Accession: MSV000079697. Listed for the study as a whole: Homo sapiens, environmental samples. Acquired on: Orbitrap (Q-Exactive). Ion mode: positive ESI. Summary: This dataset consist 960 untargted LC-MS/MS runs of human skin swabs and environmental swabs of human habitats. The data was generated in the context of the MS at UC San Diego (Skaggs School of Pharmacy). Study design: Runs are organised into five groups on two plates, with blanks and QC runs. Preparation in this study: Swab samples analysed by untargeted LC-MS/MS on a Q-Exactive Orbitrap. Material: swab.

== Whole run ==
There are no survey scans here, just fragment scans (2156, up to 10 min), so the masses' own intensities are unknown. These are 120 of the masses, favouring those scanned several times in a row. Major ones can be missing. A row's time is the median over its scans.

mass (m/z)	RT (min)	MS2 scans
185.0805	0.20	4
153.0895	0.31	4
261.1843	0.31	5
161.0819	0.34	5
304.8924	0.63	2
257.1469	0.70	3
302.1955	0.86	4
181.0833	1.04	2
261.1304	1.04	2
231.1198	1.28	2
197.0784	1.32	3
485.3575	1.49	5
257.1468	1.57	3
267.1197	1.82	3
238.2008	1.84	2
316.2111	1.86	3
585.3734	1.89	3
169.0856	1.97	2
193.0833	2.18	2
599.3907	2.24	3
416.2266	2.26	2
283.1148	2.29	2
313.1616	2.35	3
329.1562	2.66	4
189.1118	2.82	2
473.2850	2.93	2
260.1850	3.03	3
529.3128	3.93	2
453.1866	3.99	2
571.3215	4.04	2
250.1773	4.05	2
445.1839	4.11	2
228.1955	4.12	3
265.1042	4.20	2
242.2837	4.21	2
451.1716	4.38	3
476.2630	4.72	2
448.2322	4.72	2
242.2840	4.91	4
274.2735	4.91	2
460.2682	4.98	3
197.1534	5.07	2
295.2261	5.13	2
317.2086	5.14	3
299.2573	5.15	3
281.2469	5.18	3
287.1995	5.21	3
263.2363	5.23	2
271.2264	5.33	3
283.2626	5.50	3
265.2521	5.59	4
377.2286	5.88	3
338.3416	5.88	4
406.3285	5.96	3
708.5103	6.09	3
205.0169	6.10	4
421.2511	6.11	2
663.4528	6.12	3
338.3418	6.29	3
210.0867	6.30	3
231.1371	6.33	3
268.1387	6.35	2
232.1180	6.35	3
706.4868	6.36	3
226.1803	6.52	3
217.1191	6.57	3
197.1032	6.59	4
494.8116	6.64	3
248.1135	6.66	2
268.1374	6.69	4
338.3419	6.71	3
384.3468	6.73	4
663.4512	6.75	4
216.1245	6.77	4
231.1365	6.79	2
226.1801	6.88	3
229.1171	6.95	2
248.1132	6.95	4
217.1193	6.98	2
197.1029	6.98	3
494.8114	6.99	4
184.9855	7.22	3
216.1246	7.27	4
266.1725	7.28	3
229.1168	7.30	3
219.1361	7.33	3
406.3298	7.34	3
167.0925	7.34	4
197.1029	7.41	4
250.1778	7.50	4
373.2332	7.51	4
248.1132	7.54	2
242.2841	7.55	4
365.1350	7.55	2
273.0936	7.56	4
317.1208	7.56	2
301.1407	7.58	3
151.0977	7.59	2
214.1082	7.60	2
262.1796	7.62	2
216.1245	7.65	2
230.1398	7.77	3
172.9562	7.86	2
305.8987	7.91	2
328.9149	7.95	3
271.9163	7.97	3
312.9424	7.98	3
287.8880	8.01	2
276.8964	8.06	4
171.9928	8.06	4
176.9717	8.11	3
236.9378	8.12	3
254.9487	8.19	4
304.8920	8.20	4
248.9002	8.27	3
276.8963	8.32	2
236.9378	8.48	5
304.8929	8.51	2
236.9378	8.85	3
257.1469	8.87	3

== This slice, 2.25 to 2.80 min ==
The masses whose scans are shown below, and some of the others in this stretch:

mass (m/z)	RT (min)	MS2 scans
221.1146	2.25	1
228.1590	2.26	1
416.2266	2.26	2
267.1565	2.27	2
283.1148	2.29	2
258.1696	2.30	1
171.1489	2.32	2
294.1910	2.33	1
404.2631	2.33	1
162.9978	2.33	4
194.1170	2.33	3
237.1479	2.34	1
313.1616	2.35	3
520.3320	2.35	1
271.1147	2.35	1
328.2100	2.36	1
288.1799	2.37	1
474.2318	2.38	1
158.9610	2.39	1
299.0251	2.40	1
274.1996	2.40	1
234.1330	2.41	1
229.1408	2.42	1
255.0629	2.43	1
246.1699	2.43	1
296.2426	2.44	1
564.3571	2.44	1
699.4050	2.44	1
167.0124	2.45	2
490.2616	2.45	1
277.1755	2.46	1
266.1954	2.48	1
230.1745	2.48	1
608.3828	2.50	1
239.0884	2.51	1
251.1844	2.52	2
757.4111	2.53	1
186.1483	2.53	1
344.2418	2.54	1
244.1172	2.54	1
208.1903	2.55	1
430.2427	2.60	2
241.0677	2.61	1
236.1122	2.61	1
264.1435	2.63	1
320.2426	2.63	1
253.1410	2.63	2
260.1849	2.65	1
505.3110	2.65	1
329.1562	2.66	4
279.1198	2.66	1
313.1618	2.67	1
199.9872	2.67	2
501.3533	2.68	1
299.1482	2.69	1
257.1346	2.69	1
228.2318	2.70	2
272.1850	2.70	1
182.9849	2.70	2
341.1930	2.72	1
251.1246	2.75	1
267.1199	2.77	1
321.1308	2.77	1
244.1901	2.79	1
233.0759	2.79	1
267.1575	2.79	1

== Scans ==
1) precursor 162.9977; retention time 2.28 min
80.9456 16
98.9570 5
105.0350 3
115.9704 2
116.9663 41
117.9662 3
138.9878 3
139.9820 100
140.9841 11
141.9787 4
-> Likely inorganic or metal-containing ion.

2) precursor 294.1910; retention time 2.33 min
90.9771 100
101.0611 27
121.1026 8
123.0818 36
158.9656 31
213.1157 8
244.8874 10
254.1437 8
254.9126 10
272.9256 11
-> Ion formula probably C13H28NO6+. The call may need more than this one scan. Much of the strong signal is not assigned to this ion.

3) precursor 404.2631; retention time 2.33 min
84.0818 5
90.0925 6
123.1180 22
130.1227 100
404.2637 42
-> Ion formula probably C20H38NO7+.
Annotated peaks: 404.2637 = precursor; 130.1227 = C7H16NO+; 123.1180 = C9H15+; 90.0925 = C4H12NO+; 84.0818 = C5H10N+

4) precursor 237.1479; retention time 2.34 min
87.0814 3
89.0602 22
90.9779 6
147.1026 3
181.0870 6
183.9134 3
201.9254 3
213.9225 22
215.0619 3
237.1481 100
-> Ion formula C14H21O3+; adduct and structure open. This scan alone may not settle the call.

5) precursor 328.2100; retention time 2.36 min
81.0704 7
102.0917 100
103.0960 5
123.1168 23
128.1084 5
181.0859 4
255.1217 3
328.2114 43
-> Small ions: 123.1168 C9H15+, 102.0917 C5H12NO+, 81.0704 C6H9+. Formula: undetermined. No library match.

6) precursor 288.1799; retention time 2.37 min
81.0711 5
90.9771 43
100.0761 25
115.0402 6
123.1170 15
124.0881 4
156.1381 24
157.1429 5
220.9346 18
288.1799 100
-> Likely formula C14H25NO5 ([M+H]+, ion C14H26NO5+). This scan alone may not settle the call.
Structure candidates for C14H25NO5 [M+H]+, most likely first: COC(=O)CCC(=O)OC1CC(C)(C)N(O)C(C)(C)C1 0.07; CC1(C)CC(OC(=O)CCCC(=O)O)CC(C)(C)N1O (in silico) 0.05; CC(CC(=O)O)C(=O)OC1CC(C)(C)N(O)C(C)(C)C1 0.05; something else 0.83
Annotated peaks: 288.1799 = precursor; 156.1381 = C9H18NO+ loss of C5H8O4; 123.1170 = C9H15+ loss of C5H11NO5; 115.0402 = C5H7O3+ loss of C9H19NO2; 100.0761 = C5H10NO+ loss of C9H16O4; 81.0711 = C6H9+

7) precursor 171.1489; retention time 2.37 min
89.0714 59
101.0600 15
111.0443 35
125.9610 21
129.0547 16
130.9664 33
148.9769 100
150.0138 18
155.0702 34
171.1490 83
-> Ion formula C9H19N2O+; adduct and structure open. This scan alone may not settle the call. Much of the strong signal is not assigned to this ion.

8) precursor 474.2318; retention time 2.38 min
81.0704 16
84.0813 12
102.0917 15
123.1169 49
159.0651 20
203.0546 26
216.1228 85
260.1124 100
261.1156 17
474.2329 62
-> Ion formula probably C22H36NO10+.
Annotated peaks: 474.2329 = precursor; 216.1228 = C10H18NO4+; 203.0546 = C8H11O6+; 159.0651 = C7H11O4+; 123.1169 = C9H15+; 102.0917 = C5H12NO+; 84.0813 = C5H10N+; 81.0704 = C6H9+

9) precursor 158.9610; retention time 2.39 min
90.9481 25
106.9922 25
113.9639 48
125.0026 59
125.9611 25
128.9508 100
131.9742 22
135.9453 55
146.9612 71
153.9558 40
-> Likely inorganic or metal-containing ion.

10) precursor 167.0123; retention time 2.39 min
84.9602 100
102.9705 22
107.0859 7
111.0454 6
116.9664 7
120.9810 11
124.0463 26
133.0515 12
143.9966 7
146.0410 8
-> Likely inorganic or metal-containing ion. This scan alone may not settle the call.

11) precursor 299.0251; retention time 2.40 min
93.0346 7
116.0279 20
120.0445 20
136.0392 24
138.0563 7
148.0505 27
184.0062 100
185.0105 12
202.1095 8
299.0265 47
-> Likely formula C10H10N4O3S2 ([M+H]+, ion C10H11N4O3S2+). Likely class: Benzene and substituted derivatives.
Structure candidates for C10H10N4O3S2 [M+H]+, most likely first: Cc1nnc(NS(=O)(=O)c2ccc(NC=O)cc2)s1 (in silico) 0.12; something else 0.88
Annotated peaks: 299.0265 = precursor; 184.0062 = C7H6NO3S+ loss of C3H5N3S; 148.0505 = C7H6N3O+ loss of C3H5NO2S2; 138.0563 = C7H8NO2+ loss of C3H3N3OS2; 136.0392 = C7H6NO2+ loss of C3H5N3OS2; 120.0445 = C7H6NO+ loss of C3H5N3O2S2; 116.0279 = C3H6N3S+ loss of C7H5NO3S; 93.0346 = C6H5O+

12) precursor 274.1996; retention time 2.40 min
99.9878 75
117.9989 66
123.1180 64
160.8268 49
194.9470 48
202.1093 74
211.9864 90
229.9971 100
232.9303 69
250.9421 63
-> Ion formula probably C14H28NO4+. This scan alone may not settle the call.

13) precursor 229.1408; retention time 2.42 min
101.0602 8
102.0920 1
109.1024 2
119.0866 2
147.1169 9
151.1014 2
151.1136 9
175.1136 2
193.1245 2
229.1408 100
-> Formula: undetermined. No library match.

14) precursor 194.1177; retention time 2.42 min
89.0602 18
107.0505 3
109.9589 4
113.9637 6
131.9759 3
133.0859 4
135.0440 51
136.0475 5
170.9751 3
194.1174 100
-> Ion formula C11H16NO2+; adduct and structure open. This scan alone may not settle the call.
Annotated peaks: 194.1174 = precursor; 135.0440 = C8H7O2+ loss of C3H9N

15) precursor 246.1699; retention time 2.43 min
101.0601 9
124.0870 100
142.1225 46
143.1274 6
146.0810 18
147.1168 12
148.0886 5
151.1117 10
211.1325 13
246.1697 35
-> Ion formula C12H24NO4+; adduct and structure open. This scan alone may not settle the call.

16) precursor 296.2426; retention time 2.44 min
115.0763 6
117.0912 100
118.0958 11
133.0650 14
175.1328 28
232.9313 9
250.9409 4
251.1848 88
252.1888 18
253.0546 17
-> [M+NH4]+ of C14H30O5; best candidate, uncertain: CCOCC(C)OCC(C)OCC(C)OCC(C)O.

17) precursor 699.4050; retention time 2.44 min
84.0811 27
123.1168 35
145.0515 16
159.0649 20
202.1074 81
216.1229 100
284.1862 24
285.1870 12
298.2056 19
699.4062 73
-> Small ions: 145.0515 C7H5N4+, 123.1168 C9H15+, 84.0811 C5H10N+. Commonly read as 84.0811 (lysine or pipecolate immonium), though other structures fit. Formula: undetermined. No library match.

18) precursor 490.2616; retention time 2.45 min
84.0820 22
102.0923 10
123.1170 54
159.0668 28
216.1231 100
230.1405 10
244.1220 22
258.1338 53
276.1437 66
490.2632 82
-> Ion formula probably C23H40NO10+. This scan alone may not settle the call.
Annotated peaks: 490.2632 = precursor; 258.1338 = C12H20NO5+; 216.1231 = C10H18NO4+; 123.1170 = C9H15+; 102.0923 = C5H12NO+

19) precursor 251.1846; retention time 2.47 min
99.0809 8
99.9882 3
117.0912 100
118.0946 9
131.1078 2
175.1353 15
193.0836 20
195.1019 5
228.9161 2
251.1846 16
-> Likely formula C12H26O5 ([M+H]+, ion C12H27O5+). This scan alone may not settle the call.
Annotated peaks: 251.1846 = precursor; 117.0912 = C6H13O2+ loss of C6H14O3; 99.0809 = C6H11O+

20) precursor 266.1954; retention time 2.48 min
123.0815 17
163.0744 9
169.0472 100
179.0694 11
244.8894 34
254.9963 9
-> Ion formula probably C12H28NO5+. Another ion of the same compound would help confirm this. Much of the strong signal is not assigned to this ion.

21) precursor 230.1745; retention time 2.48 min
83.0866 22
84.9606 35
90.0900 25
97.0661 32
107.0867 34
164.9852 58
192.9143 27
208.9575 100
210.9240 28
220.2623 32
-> Ion formula probably C12H24NO3+.

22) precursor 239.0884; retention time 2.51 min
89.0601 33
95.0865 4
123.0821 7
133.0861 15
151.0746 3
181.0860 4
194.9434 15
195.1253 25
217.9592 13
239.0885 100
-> Ion formula probably C10H16NaO5+. This scan alone may not settle the call.

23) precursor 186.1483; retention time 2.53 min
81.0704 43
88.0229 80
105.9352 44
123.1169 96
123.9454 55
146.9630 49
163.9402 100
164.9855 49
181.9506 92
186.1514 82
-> Small ions: 123.1169 C9H15+, 81.0704 C6H9+. Formula: undetermined. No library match.

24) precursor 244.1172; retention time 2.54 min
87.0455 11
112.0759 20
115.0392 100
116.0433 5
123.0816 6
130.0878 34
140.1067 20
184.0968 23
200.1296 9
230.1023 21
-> Losses from the precursor: C2H4O2 to 184.0968, C5H8O4 to 112.0759. Small ions: 115.0392 C5H7O3+, 112.0759 C6H10NO+. Formula: undetermined. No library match.

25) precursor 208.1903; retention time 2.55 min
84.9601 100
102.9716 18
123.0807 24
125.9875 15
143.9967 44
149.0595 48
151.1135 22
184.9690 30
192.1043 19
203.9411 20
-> Ion formula probably C10H26NO3+. The call may need more than this one scan. Much of the strong signal is not assigned to this ion.

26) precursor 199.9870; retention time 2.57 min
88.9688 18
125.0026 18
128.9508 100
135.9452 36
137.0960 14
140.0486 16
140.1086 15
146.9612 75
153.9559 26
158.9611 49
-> Likely inorganic or metal-containing ion.

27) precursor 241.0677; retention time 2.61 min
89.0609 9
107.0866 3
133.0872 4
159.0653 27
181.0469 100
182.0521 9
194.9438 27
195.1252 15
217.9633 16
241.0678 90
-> Likely formula C9H14O6 ([M+Na]+, ion C9H14NaO6+). This scan alone may not settle the call.
Structure candidates for C9H14O6 [M+Na]+, most likely first: triacetin, CC(=O)OCC(COC(C)=O)OC(C)=O 0.31; dimethyl 3-acetyloxypentanedioate, COC(=O)CC(CC(=O)OC)OC(C)=O 0.03; something else 0.66
Annotated peaks: 241.0678 = precursor; 181.0469 = C7H10NaO4+ loss of C2H4O2; 159.0653 = C7H11O4+ loss of C2H3NaO2; 133.0872 = C6H13O3+ loss of C3HNaO3; 89.0609 = C4H9O2+ loss of C5H5NaO4

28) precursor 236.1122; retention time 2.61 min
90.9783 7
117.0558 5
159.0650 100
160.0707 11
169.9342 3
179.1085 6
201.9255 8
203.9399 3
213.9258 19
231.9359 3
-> Comes out with scan 27, and the two masses fit one molecule, C9H14O6, as [M+Na]+ there and [M+NH4]+ here. [M+NH4]+ of C9H14O6, probably triacetin, CC(=O)OCC(COC(C)=O)OC(C)=O.
Structure candidates for C9H14O6 [M+NH4]+, most likely first: triacetin, CC(=O)OCC(COC(C)=O)OC(C)=O 0.72; 1,1-diacetyloxypropan-2-yl acetate, CC(=O)OC(C)C(OC(C)=O)OC(C)=O 0.09; 2,2-diacetyloxypropyl acetate, CC(=O)OCC(C)(OC(C)=O)OC(C)=O 0.04; something else 0.15
Annotated peaks: 159.0650 = C7H11O4+ loss of C2H7NO2; 117.0558 = C5H9O3+ loss of C4H9NO3

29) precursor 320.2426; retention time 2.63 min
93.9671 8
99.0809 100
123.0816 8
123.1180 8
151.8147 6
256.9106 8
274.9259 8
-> Ion formula probably C16H34NO5+.
Annotated peaks: 123.1180 = C9H15+; 123.0816 = C8H11O+; 99.0809 = C6H11O+

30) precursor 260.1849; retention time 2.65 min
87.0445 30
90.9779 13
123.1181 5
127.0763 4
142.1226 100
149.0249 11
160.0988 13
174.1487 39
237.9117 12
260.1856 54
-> Ion formula probably C13H26NO4+.
Annotated peaks: 260.1856 = precursor; 174.1487 = C9H20NO2+ loss of C4H6O2; 142.1226 = C8H16NO+ loss of C5H10O3; 127.0763 = C7H11O2+ loss of C6H15NO2; 87.0445 = C4H7O2+ loss of C9H19NO2

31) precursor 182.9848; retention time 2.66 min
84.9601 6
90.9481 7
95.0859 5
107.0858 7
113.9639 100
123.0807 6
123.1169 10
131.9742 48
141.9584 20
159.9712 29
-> Likely iron adduct ion: FeC5H7N2O2+. This scan alone may not settle the call.

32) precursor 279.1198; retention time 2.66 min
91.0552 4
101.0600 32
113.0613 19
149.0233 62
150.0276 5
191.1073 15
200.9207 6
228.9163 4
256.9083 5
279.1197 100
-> Likely formula C13H20O5 ([M+Na]+, ion C13H20NaO5+). Another ion of the same compound would help confirm this.
Annotated peaks: 279.1197 = precursor; 191.1073 = C12H15O2+; 149.0233 = C8H5O3+; 101.0600 = C5H9O2+ loss of C8H11NaO3; 91.0552 = C7H7+ loss of C6H13NaO5

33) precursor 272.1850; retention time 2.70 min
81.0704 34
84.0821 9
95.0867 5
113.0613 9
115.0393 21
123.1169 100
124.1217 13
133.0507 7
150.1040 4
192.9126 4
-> Ion formula C14H26NO4+; adduct and structure open. Likely class: Carboxylic acids and derivatives. This scan alone may not settle the call.
Annotated peaks: 133.0507 = C5H9O4+ loss of C9H17N; 123.1169 = C9H15+ loss of C5H11NO4; 115.0393 = C5H7O3+ loss of C9H19NO; 95.0867 = C7H11+ loss of C7H15NO4; 81.0704 = C6H9+ loss of C8H17NO4

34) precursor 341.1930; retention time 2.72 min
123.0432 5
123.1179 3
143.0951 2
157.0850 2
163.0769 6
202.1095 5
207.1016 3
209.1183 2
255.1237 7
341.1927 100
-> Ion formula probably C16H30NaO6+. Another ion of the same compound would help confirm this.

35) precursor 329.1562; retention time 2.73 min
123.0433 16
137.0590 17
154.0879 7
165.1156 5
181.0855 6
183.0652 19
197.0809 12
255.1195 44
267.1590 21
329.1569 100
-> Formula: undetermined. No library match.

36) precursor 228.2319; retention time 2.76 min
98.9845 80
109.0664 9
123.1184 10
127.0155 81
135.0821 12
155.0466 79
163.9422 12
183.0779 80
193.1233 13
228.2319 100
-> Ion formula probably C14H30NO+. This scan alone may not settle the call. Much of the strong signal is not assigned to this ion.

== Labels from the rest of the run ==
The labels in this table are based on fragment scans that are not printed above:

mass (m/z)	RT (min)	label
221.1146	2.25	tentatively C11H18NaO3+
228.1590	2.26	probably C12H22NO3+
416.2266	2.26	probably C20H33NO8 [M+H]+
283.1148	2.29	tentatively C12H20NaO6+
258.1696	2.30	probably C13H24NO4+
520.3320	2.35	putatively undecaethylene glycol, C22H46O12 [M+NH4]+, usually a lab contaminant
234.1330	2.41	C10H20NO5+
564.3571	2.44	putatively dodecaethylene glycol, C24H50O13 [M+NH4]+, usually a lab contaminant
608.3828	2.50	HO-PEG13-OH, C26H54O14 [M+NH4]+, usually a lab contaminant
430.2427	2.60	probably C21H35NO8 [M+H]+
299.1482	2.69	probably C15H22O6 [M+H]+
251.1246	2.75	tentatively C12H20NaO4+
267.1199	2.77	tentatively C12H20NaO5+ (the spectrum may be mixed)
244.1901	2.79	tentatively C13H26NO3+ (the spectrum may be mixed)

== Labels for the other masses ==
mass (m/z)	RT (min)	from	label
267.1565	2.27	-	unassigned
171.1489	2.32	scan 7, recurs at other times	probably C9H19N2O+ (the spectrum may be mixed) (perhaps background, or a peak's tail)
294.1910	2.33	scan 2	tentatively C13H28NO6+ (the spectrum may be mixed)
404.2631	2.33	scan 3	tentatively C20H38NO7+
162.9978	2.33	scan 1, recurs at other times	probably an inorganic or metal-containing ion (perhaps background, or a peak's tail)
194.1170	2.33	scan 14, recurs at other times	probably C11H16NO2+ (perhaps background, or a peak's tail)
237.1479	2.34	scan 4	probably C14H21O3+
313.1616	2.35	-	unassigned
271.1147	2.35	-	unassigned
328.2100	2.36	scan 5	unassigned
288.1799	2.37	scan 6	probably C14H25NO5 [M+H]+
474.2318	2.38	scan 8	tentatively C22H36NO10+
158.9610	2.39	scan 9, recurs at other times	probably an inorganic or metal-containing ion (perhaps background, or a peak's tail)
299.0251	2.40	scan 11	probably C10H10N4O3S2 [M+H]+
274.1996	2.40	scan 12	tentatively C14H28NO4+
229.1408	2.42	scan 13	unassigned
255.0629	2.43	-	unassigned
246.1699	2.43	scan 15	probably C12H24NO4+
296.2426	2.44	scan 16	tentatively CCOCC(C)OCC(C)OCC(C)OCC(C)O, C14H30O5 [M+NH4]+, usually a lab contaminant
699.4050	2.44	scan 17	unassigned
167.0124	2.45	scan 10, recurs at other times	probably an inorganic or metal-containing ion (perhaps background, or a peak's tail)
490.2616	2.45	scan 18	tentatively C23H40NO10+
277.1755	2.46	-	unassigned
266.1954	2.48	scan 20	tentatively C12H28NO5+ (the spectrum may be mixed)
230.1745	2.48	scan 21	tentatively C12H24NO3+
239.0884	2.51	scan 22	tentatively C10H16NaO5+
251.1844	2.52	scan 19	probably C12H26O5 [M+H]+
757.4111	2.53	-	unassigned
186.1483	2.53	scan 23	unassigned
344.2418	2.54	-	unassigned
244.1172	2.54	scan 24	unassigned
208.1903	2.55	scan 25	tentatively C10H26NO3+ (the spectrum may be mixed)
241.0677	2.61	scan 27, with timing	probably [M+Na]+ of the molecule that gives 236.1122 (likely triacetin)
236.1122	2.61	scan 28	likely triacetin, C9H14O6 [M+NH4]+
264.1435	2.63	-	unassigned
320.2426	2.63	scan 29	tentatively C16H34NO5+
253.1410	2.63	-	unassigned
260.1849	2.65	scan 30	tentatively C13H26NO4+
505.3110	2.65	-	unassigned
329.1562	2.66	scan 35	unassigned
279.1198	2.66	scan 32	probably C13H20O5 [M+Na]+
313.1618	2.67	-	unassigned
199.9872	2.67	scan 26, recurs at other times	probably an inorganic or metal-containing ion (perhaps background, or a peak's tail)
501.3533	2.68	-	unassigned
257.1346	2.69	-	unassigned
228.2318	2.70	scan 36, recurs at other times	tentatively C14H30NO+ (the spectrum may be mixed) (perhaps background, or a peak's tail)
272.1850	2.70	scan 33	probably C14H26NO4+
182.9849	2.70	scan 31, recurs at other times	probably an iron adduct ion (perhaps background, or a peak's tail)
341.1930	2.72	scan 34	tentatively C16H30NaO6+
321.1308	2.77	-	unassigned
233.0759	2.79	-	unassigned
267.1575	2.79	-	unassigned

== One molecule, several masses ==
- At 2.61 min, 2 masses probably come from one molecule, likely triacetin (C9H14O6): 236.1122 [M+NH4]+ and 241.0677 [M+Na]+.